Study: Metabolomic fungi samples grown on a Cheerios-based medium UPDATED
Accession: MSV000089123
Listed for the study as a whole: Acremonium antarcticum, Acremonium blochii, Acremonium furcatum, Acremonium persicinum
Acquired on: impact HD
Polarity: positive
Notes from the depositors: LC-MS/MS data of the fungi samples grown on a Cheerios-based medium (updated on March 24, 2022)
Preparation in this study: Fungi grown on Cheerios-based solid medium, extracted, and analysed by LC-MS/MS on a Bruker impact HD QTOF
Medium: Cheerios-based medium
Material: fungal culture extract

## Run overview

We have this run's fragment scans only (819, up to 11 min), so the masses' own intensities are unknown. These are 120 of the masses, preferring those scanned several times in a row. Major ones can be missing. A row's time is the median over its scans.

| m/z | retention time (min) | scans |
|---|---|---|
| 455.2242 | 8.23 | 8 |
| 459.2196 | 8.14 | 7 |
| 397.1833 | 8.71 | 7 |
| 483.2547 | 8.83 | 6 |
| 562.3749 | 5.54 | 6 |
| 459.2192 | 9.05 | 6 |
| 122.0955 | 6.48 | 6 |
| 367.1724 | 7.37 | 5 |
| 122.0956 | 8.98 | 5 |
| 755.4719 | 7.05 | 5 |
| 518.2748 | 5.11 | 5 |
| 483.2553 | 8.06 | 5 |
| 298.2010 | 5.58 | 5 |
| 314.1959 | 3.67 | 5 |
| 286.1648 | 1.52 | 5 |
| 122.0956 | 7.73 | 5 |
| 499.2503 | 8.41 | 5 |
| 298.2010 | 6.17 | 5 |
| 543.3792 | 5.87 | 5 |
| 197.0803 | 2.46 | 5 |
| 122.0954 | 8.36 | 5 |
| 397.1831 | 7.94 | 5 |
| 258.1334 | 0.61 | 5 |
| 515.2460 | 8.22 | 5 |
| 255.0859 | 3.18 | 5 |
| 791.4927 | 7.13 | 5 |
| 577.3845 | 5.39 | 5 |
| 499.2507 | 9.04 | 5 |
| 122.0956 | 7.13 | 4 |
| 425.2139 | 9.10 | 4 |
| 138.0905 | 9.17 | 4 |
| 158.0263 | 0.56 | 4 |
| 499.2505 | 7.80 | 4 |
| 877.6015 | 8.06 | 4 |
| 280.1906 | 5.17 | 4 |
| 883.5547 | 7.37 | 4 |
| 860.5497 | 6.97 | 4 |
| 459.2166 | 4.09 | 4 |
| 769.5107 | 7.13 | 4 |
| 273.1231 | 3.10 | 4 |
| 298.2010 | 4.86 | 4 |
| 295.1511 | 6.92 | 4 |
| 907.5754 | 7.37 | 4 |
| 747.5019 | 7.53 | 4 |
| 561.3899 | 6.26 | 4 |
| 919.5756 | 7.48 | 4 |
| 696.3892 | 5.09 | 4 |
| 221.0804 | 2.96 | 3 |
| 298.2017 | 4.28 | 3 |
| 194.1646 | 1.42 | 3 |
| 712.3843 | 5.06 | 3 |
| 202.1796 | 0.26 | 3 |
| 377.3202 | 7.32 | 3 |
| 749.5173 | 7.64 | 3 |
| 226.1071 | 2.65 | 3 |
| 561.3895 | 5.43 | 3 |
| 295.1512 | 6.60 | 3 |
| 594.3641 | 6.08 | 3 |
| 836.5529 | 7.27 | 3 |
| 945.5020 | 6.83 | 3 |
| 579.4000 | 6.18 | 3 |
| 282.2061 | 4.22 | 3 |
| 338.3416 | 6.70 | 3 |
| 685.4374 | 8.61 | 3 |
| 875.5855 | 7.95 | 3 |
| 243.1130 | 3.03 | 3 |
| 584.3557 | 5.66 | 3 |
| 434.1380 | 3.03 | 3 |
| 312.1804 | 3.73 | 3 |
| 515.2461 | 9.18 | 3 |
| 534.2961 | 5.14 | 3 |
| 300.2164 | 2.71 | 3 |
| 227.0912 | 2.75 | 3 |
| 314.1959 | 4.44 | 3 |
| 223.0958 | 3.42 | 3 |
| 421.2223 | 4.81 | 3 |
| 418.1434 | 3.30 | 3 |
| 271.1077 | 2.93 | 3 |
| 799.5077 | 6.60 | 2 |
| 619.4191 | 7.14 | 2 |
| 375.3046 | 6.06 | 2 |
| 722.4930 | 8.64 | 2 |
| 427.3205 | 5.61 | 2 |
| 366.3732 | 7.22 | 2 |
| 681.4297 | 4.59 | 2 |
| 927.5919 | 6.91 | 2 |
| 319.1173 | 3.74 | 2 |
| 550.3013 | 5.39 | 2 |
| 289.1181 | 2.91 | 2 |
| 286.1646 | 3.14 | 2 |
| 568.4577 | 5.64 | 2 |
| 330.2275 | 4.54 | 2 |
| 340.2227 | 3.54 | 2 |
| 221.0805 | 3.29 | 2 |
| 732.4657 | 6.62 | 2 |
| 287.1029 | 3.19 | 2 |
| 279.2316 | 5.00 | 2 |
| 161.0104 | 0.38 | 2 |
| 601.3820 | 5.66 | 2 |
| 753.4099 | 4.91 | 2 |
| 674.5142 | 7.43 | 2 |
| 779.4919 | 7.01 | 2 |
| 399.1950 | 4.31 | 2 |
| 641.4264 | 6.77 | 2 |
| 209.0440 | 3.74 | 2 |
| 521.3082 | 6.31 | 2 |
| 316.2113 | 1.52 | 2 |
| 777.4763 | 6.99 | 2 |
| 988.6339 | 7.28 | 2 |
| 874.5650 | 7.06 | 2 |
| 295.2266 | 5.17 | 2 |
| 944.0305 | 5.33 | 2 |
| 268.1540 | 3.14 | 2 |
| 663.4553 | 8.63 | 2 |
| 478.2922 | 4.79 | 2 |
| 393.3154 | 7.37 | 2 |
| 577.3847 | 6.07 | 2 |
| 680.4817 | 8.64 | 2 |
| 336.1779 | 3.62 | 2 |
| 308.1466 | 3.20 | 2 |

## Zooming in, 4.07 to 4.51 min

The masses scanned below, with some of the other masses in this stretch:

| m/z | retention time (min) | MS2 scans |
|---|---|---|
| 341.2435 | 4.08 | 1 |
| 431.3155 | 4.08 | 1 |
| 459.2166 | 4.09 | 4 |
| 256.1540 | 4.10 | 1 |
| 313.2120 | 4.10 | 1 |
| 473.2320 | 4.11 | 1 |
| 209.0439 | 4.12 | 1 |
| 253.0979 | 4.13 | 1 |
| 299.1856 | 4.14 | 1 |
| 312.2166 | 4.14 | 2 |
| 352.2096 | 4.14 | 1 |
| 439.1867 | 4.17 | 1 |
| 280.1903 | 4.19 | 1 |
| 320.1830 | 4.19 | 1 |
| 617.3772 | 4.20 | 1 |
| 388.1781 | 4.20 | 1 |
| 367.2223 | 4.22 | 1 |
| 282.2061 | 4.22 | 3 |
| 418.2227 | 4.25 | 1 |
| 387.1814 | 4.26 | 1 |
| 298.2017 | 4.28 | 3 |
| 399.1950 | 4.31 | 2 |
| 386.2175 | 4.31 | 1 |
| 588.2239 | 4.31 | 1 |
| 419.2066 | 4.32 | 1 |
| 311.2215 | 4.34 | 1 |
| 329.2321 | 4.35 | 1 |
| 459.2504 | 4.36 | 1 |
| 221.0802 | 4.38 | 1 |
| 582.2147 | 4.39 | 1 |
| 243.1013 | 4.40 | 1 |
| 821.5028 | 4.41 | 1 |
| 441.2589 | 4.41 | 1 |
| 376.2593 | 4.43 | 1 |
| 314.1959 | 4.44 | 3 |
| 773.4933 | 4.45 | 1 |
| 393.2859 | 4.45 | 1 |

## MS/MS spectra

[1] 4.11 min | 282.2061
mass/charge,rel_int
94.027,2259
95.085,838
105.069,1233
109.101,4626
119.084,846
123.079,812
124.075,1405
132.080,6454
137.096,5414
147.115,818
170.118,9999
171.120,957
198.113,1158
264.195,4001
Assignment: Mass differences fit H2O to 264.195. Assigned ions: 264.195 C16H26NO2+, 137.096 C9H13O+, 132.080 C9H10N+, 109.101 C8H13+. Composition C16H28NO3+; not identified further.

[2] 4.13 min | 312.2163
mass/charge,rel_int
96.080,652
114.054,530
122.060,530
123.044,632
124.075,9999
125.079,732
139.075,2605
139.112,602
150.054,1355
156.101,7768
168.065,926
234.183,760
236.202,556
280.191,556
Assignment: Fragments: 156.101 C8H14NO2+, 124.075 C7H10NO+. Composition C17H30NO4+; not identified further.

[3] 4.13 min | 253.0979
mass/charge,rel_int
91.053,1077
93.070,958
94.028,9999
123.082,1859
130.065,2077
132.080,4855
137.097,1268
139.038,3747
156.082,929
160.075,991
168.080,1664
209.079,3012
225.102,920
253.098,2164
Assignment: Fragments with one fitting formula: 132.080 C9H10N+, 130.065 C9H8N+, 94.028 C5H4NO+, 91.053 C7H7+. Possible markers: 130.065 (indole methylene).

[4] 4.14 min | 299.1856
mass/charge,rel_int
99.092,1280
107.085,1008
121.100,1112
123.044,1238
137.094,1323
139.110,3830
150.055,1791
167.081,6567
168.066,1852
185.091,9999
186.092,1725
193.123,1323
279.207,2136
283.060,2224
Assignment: Fragments: 139.110 C9H15O+, 121.100 C9H13+, 107.085 C8H11+. Best ion formula, uncertain: C16H27O5+. Much of the strong signal is not assigned to this ion.

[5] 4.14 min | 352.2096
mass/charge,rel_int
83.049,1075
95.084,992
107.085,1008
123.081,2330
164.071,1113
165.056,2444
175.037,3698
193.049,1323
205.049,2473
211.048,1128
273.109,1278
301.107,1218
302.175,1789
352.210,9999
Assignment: Fragments with one fitting formula: 107.085 C8H11+, 95.084 C7H11+, 83.049 C5H7O+.

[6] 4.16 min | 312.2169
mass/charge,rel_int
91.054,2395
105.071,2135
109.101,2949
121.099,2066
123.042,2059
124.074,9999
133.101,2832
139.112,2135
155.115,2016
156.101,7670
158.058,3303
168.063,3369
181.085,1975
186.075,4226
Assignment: Peaks explained: 186.075 C8H12NO4+, 158.058 C10H8NO+, 156.101 C8H14NO2+, 109.101 C8H13+. Composition C17H30NO4+; not identified further.

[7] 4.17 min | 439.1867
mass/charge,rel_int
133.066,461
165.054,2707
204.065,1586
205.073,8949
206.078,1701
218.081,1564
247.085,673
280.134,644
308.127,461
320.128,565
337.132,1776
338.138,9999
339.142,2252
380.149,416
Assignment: Peaks explained: 338.138 C20H20NO4+, 165.054 C9H9O3+. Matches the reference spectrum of Brasiliamide A. Formula C24H26N2O6, ion [M+H]+, structure COc1cc(CC(=CNC(C)=O)N(CC(=O)Cc2ccccc2)C(C)=O)cc2c1OCO2.

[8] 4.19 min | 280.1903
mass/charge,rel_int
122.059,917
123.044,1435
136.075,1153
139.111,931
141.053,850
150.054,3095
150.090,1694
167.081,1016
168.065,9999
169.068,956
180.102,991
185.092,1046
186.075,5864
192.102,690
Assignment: Assigned ions: 168.065 C8H10NO3+, 150.054 C8H8NO2+, 139.111 C9H15O+, 136.075 C8H10NO+. C16H26NO3+; most likely C16H25NO3 as [M+H]+. No structure assigned.

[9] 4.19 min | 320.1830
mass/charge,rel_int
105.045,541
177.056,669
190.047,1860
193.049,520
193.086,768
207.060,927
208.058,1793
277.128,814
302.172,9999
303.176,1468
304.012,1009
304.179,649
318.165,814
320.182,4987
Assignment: Mass differences fit H2O to 302.172. Peaks explained: 302.172 C16H25NNaO3+, 208.058 C8H11NNaO4+, 190.047 C8H9NNaO3+. Best ion formula, uncertain: C16H27NNaO4+.

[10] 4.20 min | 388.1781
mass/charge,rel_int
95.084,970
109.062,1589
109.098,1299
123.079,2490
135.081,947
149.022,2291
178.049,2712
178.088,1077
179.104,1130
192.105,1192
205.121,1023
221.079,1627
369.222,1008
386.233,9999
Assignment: No annotation.

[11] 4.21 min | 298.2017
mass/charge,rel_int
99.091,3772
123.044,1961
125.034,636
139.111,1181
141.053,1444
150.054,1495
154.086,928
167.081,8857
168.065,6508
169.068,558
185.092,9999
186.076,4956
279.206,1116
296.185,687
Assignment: Best ion formula, uncertain: C16H28NO4+. Much of the strong signal is not assigned to this ion.

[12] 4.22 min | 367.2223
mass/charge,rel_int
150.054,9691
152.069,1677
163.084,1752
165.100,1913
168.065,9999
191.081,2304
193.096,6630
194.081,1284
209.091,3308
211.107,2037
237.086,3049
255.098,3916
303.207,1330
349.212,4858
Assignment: Assigned product ions: 168.065 C8H10NO3+, 150.054 C8H8NO2+. C19H31N2O5+; most likely C19H30N2O5 as [M+H]+. No structure assigned.

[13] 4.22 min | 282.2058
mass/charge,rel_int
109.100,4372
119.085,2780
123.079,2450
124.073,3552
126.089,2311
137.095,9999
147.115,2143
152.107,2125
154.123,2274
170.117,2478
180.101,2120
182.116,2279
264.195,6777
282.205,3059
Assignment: Fragment formulas: 264.195 C16H26NO2+, 137.095 C9H13O+, 109.100 C8H13+. Composition C16H28NO3+; not identified further.

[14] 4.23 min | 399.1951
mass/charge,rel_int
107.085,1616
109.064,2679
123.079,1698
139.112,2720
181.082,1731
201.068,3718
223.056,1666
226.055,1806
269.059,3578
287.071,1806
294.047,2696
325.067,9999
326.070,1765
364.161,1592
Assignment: Best ion formula, uncertain: C19H31N2O5S+. A better scan would help confirm this.

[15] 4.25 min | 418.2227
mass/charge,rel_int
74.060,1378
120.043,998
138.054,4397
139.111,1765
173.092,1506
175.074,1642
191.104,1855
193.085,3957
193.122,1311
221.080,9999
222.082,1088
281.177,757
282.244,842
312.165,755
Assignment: Assigned ions: 221.080 C12H13O4+, 138.054 C7H8NO2+. Best ion formula, uncertain: C23H32NO6+.

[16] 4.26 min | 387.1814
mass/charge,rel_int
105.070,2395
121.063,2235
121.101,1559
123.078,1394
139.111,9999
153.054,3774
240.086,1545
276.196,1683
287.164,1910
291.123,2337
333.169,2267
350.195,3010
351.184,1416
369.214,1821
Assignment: Best ion formula, uncertain: C22H27O6+. A better scan would help confirm this.
Ranked candidates for C22H26O6 [M+H]+: Cc1ccc(C2OC3COC(c4ccc(C)cc4)OC3C(C(O)CO)O2)cc1 (31%); Cc1cccc(C2OC3COC(c4cccc(C)c4)OC3C(C(O)CO)O2)c1 (6%); Cc1ccc(C2OC3COC(c4ccccc4C)OC3C(C(O)CO)O2)cc1 (4%); other (59%)

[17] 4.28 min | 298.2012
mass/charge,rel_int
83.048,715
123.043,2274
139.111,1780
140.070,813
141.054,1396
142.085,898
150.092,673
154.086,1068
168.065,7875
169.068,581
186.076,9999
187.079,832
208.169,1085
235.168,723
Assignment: Assigned product ions: 208.169 C13H22NO+, 186.076 C8H12NO4+, 168.065 C8H10NO3+, 154.086 C8H12NO2+, 141.054 C7H9O3+, 139.111 C9H15O+. C16H28NO4+; most likely C16H27NO4 as [M+H]+. No structure assigned.

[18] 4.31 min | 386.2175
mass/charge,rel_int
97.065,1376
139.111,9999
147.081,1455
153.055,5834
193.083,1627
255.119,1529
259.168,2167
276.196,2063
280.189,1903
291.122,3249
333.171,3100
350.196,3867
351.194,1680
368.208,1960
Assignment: Mass differences fit 2 H2O to 350.196. Peaks explained: 350.196 C19H28NO5+, 153.055 C8H9O3+, 139.111 C9H15O+. Best ion formula, uncertain: C19H32NO7+.

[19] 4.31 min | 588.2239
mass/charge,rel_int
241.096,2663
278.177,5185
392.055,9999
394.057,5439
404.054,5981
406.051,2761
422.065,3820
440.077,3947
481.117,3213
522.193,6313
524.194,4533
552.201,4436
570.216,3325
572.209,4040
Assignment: Mass differences fit 2 H2O to 552.201. Candidate ion formulas, none certain: C29H36FN3O7P+ 0.10.

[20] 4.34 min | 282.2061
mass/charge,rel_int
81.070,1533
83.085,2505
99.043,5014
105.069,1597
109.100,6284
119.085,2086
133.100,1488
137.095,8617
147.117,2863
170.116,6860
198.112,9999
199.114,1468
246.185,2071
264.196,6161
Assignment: Fragment formulas: 198.112 C10H16NO3+, 137.095 C9H13O+. Composition C16H28NO3+; not identified further.

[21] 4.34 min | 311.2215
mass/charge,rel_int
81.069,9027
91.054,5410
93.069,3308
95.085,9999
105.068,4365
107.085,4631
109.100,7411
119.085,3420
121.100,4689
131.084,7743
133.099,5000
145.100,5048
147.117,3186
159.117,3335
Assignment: Peaks explained: 131.084 C10H11+, 95.085 C7H11+, 81.069 C6H9+. Composition C18H31O4+; not identified further.

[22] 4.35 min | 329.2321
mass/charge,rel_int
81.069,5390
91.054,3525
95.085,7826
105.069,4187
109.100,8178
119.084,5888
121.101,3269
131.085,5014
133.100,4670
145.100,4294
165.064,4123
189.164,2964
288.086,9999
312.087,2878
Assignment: Fragment formulas: 119.084 C9H11+, 109.100 C8H13+, 95.085 C7H11+, 81.069 C6H9+. C18H33O5+; most likely C18H32O5 as [M+H]+. No structure assigned.
Ranked candidates for C18H32O5 [M+H]+: CCCCCC1CCCCCC(O)CC(O)C(O)C=CC(=O)O1 (23%); Aspicilin, CC1CCCCCCCCCCC(O)C(O)C(O)C=CC(=O)O1 (3%); other (74%)

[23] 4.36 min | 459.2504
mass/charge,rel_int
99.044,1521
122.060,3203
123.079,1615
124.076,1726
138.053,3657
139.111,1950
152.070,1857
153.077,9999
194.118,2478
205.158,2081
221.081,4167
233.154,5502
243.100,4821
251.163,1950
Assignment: Fragments with one fitting formula: 152.070 C8H10NO2+, 139.111 C9H15O+, 122.060 C7H8NO+, 99.044 C5H7O2+.

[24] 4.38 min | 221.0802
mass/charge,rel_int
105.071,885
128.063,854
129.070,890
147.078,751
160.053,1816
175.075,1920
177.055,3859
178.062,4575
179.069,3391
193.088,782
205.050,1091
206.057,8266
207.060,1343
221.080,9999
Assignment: Assigned ions: 179.069 C10H11O3+, 175.075 C11H11O2+, 129.070 C10H9+. C12H13O4+; most likely C12H12O4 as [M+H]+. No structure assigned.

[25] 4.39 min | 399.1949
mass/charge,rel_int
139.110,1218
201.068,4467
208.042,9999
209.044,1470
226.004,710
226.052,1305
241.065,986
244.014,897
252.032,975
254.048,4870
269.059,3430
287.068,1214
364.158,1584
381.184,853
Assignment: Mass differences fit H2O + NH3 to 364.158. Fragments: 364.158 C19H26NO4S+, 254.048 C11H12NO4S+, 208.042 C10H10NO2S+. C19H31N2O5S+; most likely C19H30N2O5S as [M+H]+. No structure assigned.

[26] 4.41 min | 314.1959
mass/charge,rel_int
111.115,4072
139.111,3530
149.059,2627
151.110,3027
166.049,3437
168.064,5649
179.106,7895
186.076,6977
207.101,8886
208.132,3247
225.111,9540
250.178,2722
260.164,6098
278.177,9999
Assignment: Mass differences fit CH2O2 + H2O to 250.178, C8H13NO5 to 111.115. Peaks explained: 225.111 C12H17O4+, 179.106 C11H15O2+. C16H28NO5+; most likely C16H27NO5 as [M+H]+. No structure assigned.
Ranked candidates for C16H27NO5 [M+H]+: Euvesperin A, CCCCCCC(C)(O)C(=O)C12OC1C(O)(C(C)C)NC2=O (7%); Euvesperin B, CCCCCCC1(C)OC2C(O)(C(=O)NC2(O)C(C)C)C1=O (4%); other (89%)

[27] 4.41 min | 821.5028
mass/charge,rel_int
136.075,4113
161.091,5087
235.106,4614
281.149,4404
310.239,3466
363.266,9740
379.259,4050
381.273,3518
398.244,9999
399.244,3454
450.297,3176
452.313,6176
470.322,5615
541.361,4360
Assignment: Peaks explained: 452.313 C29H42NO3+, 363.266 C26H35O+. C41H69N6O11+; most likely C41H68N6O11 as [M+H]+. No structure assigned.
Ranked candidates for C41H68N6O11 [M+H]+: CCCCCCCCCC(O)CCCC(=O)NC(C(=O)NC(C)C(=O)NC(C)C(=O)NC(C)C(=O)NC(Cc1ccc(O)cc1)C(=O)NC(C(=O)O)C(C)C)C(C)O (38%); other (62%)

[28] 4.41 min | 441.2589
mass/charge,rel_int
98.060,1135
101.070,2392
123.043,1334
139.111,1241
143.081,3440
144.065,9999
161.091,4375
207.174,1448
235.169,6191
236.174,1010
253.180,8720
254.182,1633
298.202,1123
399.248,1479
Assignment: Peaks explained: 253.180 C15H25O3+, 144.065 C6H10NO3+. Best ion formula, uncertain: C22H37N2O7+.

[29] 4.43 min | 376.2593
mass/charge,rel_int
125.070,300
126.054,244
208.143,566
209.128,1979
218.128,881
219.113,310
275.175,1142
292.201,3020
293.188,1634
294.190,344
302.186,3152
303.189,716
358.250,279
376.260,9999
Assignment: Fragments: 292.201 C16H26N3O2+, 275.175 C16H23N2O2+, 209.128 C11H17N2O2+. Composition C21H34N3O3+; not identified further. Class: Benzene and substituted derivatives.

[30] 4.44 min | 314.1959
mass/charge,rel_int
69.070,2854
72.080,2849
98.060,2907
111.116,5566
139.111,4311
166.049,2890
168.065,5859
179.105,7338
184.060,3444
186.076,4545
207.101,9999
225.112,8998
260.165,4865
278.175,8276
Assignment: Mass differences fit C8H13NO5 to 111.116. C16H28NO5+; most likely C16H27NO5 as [M+H]+. No structure assigned.
Ranked candidates for C16H27NO5 [M+H]+: Euvesperin A, CCCCCCC(C)(O)C(=O)C12OC1C(O)(C(C)C)NC2=O (7%); Euvesperin B, CCCCCCC1(C)OC2C(O)(C(=O)NC2(O)C(C)C)C1=O (4%); other (89%)

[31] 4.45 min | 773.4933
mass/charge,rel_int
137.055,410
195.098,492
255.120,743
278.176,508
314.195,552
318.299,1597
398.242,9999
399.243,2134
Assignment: Tentatively CC(C)(C)C(=O)Nc1cc(NC(=O)C(C)(C)C)cc(NC(=O)C(C)(C)C)c1 (C21H33N3O3, [2M+Na]+). Class: Benzene and substituted derivatives. This ion alone may not settle the call.

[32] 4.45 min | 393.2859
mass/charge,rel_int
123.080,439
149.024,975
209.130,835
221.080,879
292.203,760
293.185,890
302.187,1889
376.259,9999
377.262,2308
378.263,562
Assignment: Appears at about the same time as scan 31, and together they fit one molecule, C21H33N3O3, as [2M+Na]+ there and [M+NH4]+ here. Assigned product ions: 376.259 C21H34N3O3+, 293.185 C16H25N2O3+, 149.024 C8H5O3+. Tentatively CC(C)(C)C(=O)Nc1cc(NC(=O)C(C)(C)C)cc(NC(=O)C(C)(C)C)c1 (C21H33N3O3, [M+NH4]+).
Ranked candidates for C21H33N3O3 [M+NH4]+: CC(C)(C)C(=O)Nc1cc(NC(=O)C(C)(C)C)cc(NC(=O)C(C)(C)C)c1 (63%); N-[3,5-bis(2-methylbutanoylamino)phenyl]-2-methylbutanamide, CCC(C)C(=O)Nc1cc(NC(=O)C(C)CC)cc(NC(=O)C(C)CC)c1 (5%); other (32%)

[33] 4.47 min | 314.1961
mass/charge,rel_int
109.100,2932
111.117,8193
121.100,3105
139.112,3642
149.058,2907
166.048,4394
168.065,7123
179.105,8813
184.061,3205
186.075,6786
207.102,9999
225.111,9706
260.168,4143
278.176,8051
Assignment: Mass differences fit C8H13NO5 to 111.117. Fragments with one fitting formula: 168.065 C8H10NO3+, 139.112 C9H15O+, 121.100 C9H13+.

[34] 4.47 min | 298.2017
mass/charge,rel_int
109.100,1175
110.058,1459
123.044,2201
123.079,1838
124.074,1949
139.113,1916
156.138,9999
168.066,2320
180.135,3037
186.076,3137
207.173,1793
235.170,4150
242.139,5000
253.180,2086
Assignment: Mass differences fit CH3NO to 253.180, C4H8 to 242.139. Peaks explained: 253.180 C15H25O3+, 207.173 C14H23O+, 156.138 C9H18NO+, 109.100 C8H13+. C16H28NO4+; most likely C16H27NO4 as [M+H]+. No structure assigned.

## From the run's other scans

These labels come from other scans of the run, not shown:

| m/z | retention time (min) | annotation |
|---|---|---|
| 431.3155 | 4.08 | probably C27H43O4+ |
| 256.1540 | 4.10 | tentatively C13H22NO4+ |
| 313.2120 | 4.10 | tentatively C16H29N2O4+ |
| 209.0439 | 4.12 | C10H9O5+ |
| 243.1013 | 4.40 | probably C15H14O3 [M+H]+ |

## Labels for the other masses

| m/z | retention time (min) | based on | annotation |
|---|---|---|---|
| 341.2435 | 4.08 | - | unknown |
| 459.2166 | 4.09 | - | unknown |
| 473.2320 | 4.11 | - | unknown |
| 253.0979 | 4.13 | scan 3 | unknown |
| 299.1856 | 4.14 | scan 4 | tentatively C16H27O5+ (the spectrum may be mixed) |
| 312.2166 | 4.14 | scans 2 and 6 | C17H30NO4+ |
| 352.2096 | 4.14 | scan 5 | unknown |
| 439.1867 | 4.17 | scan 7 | putatively Brasiliamide A, C24H26N2O6 [M+H]+ |
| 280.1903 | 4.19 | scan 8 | probably C16H25NO3 [M+H]+ |
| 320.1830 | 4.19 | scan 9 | tentatively C16H27NNaO4+ |
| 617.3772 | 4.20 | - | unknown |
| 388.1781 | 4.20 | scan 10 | unknown |
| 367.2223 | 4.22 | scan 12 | probably C19H30N2O5 [M+H]+ |
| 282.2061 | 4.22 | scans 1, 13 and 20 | C16H28NO3+ |
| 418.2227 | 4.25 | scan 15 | tentatively C23H32NO6+ |
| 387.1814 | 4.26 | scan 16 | tentatively C22H27O6+ |
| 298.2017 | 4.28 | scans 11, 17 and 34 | probably C16H27NO4 [M+H]+ |
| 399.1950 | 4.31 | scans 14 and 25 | probably C19H30N2O5S [M+H]+ |
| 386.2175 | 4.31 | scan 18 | tentatively C19H32NO7+ |
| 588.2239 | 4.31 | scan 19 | unknown |
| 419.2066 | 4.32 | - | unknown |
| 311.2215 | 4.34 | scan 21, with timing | probably [M+H-H2O]+ of the molecule that gives 329.2321 (C18H32O5) |
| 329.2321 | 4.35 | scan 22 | probably C18H32O5 [M+H]+ |
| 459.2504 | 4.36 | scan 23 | unknown |
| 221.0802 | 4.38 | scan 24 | probably C12H12O4 [M+H]+ |
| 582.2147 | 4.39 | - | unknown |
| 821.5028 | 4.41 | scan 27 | probably C41H68N6O11 [M+H]+ |
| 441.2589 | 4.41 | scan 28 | tentatively C22H37N2O7+ |
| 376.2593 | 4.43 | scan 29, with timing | probably [M+H]+ of the molecule that gives 393.2859 (C21H33N3O3), usually a lab contaminant |
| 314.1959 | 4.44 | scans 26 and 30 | probably C16H27NO5 [M+H]+ |
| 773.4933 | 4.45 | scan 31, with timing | probably [2M+Na]+ of the molecule that gives 393.2859 (C21H33N3O3), usually a lab contaminant |
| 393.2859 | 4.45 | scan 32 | tentatively CC(C)(C)C(=O)Nc1cc(NC(=O)C(C)(C)C)cc(NC(=O)C(C)(C)C)c1, C21H33N3O3 [M+NH4]+, usually a lab contaminant |

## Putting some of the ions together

- At 4.35 min, 2 masses probably come from one molecule, C18H32O5: 329.2321 [M+H]+ and 311.2215 [M+H-H2O]+.
- At 4.45 min, 3 masses probably come from one molecule, tentatively CC(C)(C)C(=O)Nc1cc(NC(=O)C(C)(C)C)cc(NC(=O)C(C)(C)C)c1 (C21H33N3O3), usually a lab contaminant: 393.2859 [M+NH4]+, 376.2593 [M+H]+ and 773.4933 [2M+Na]+.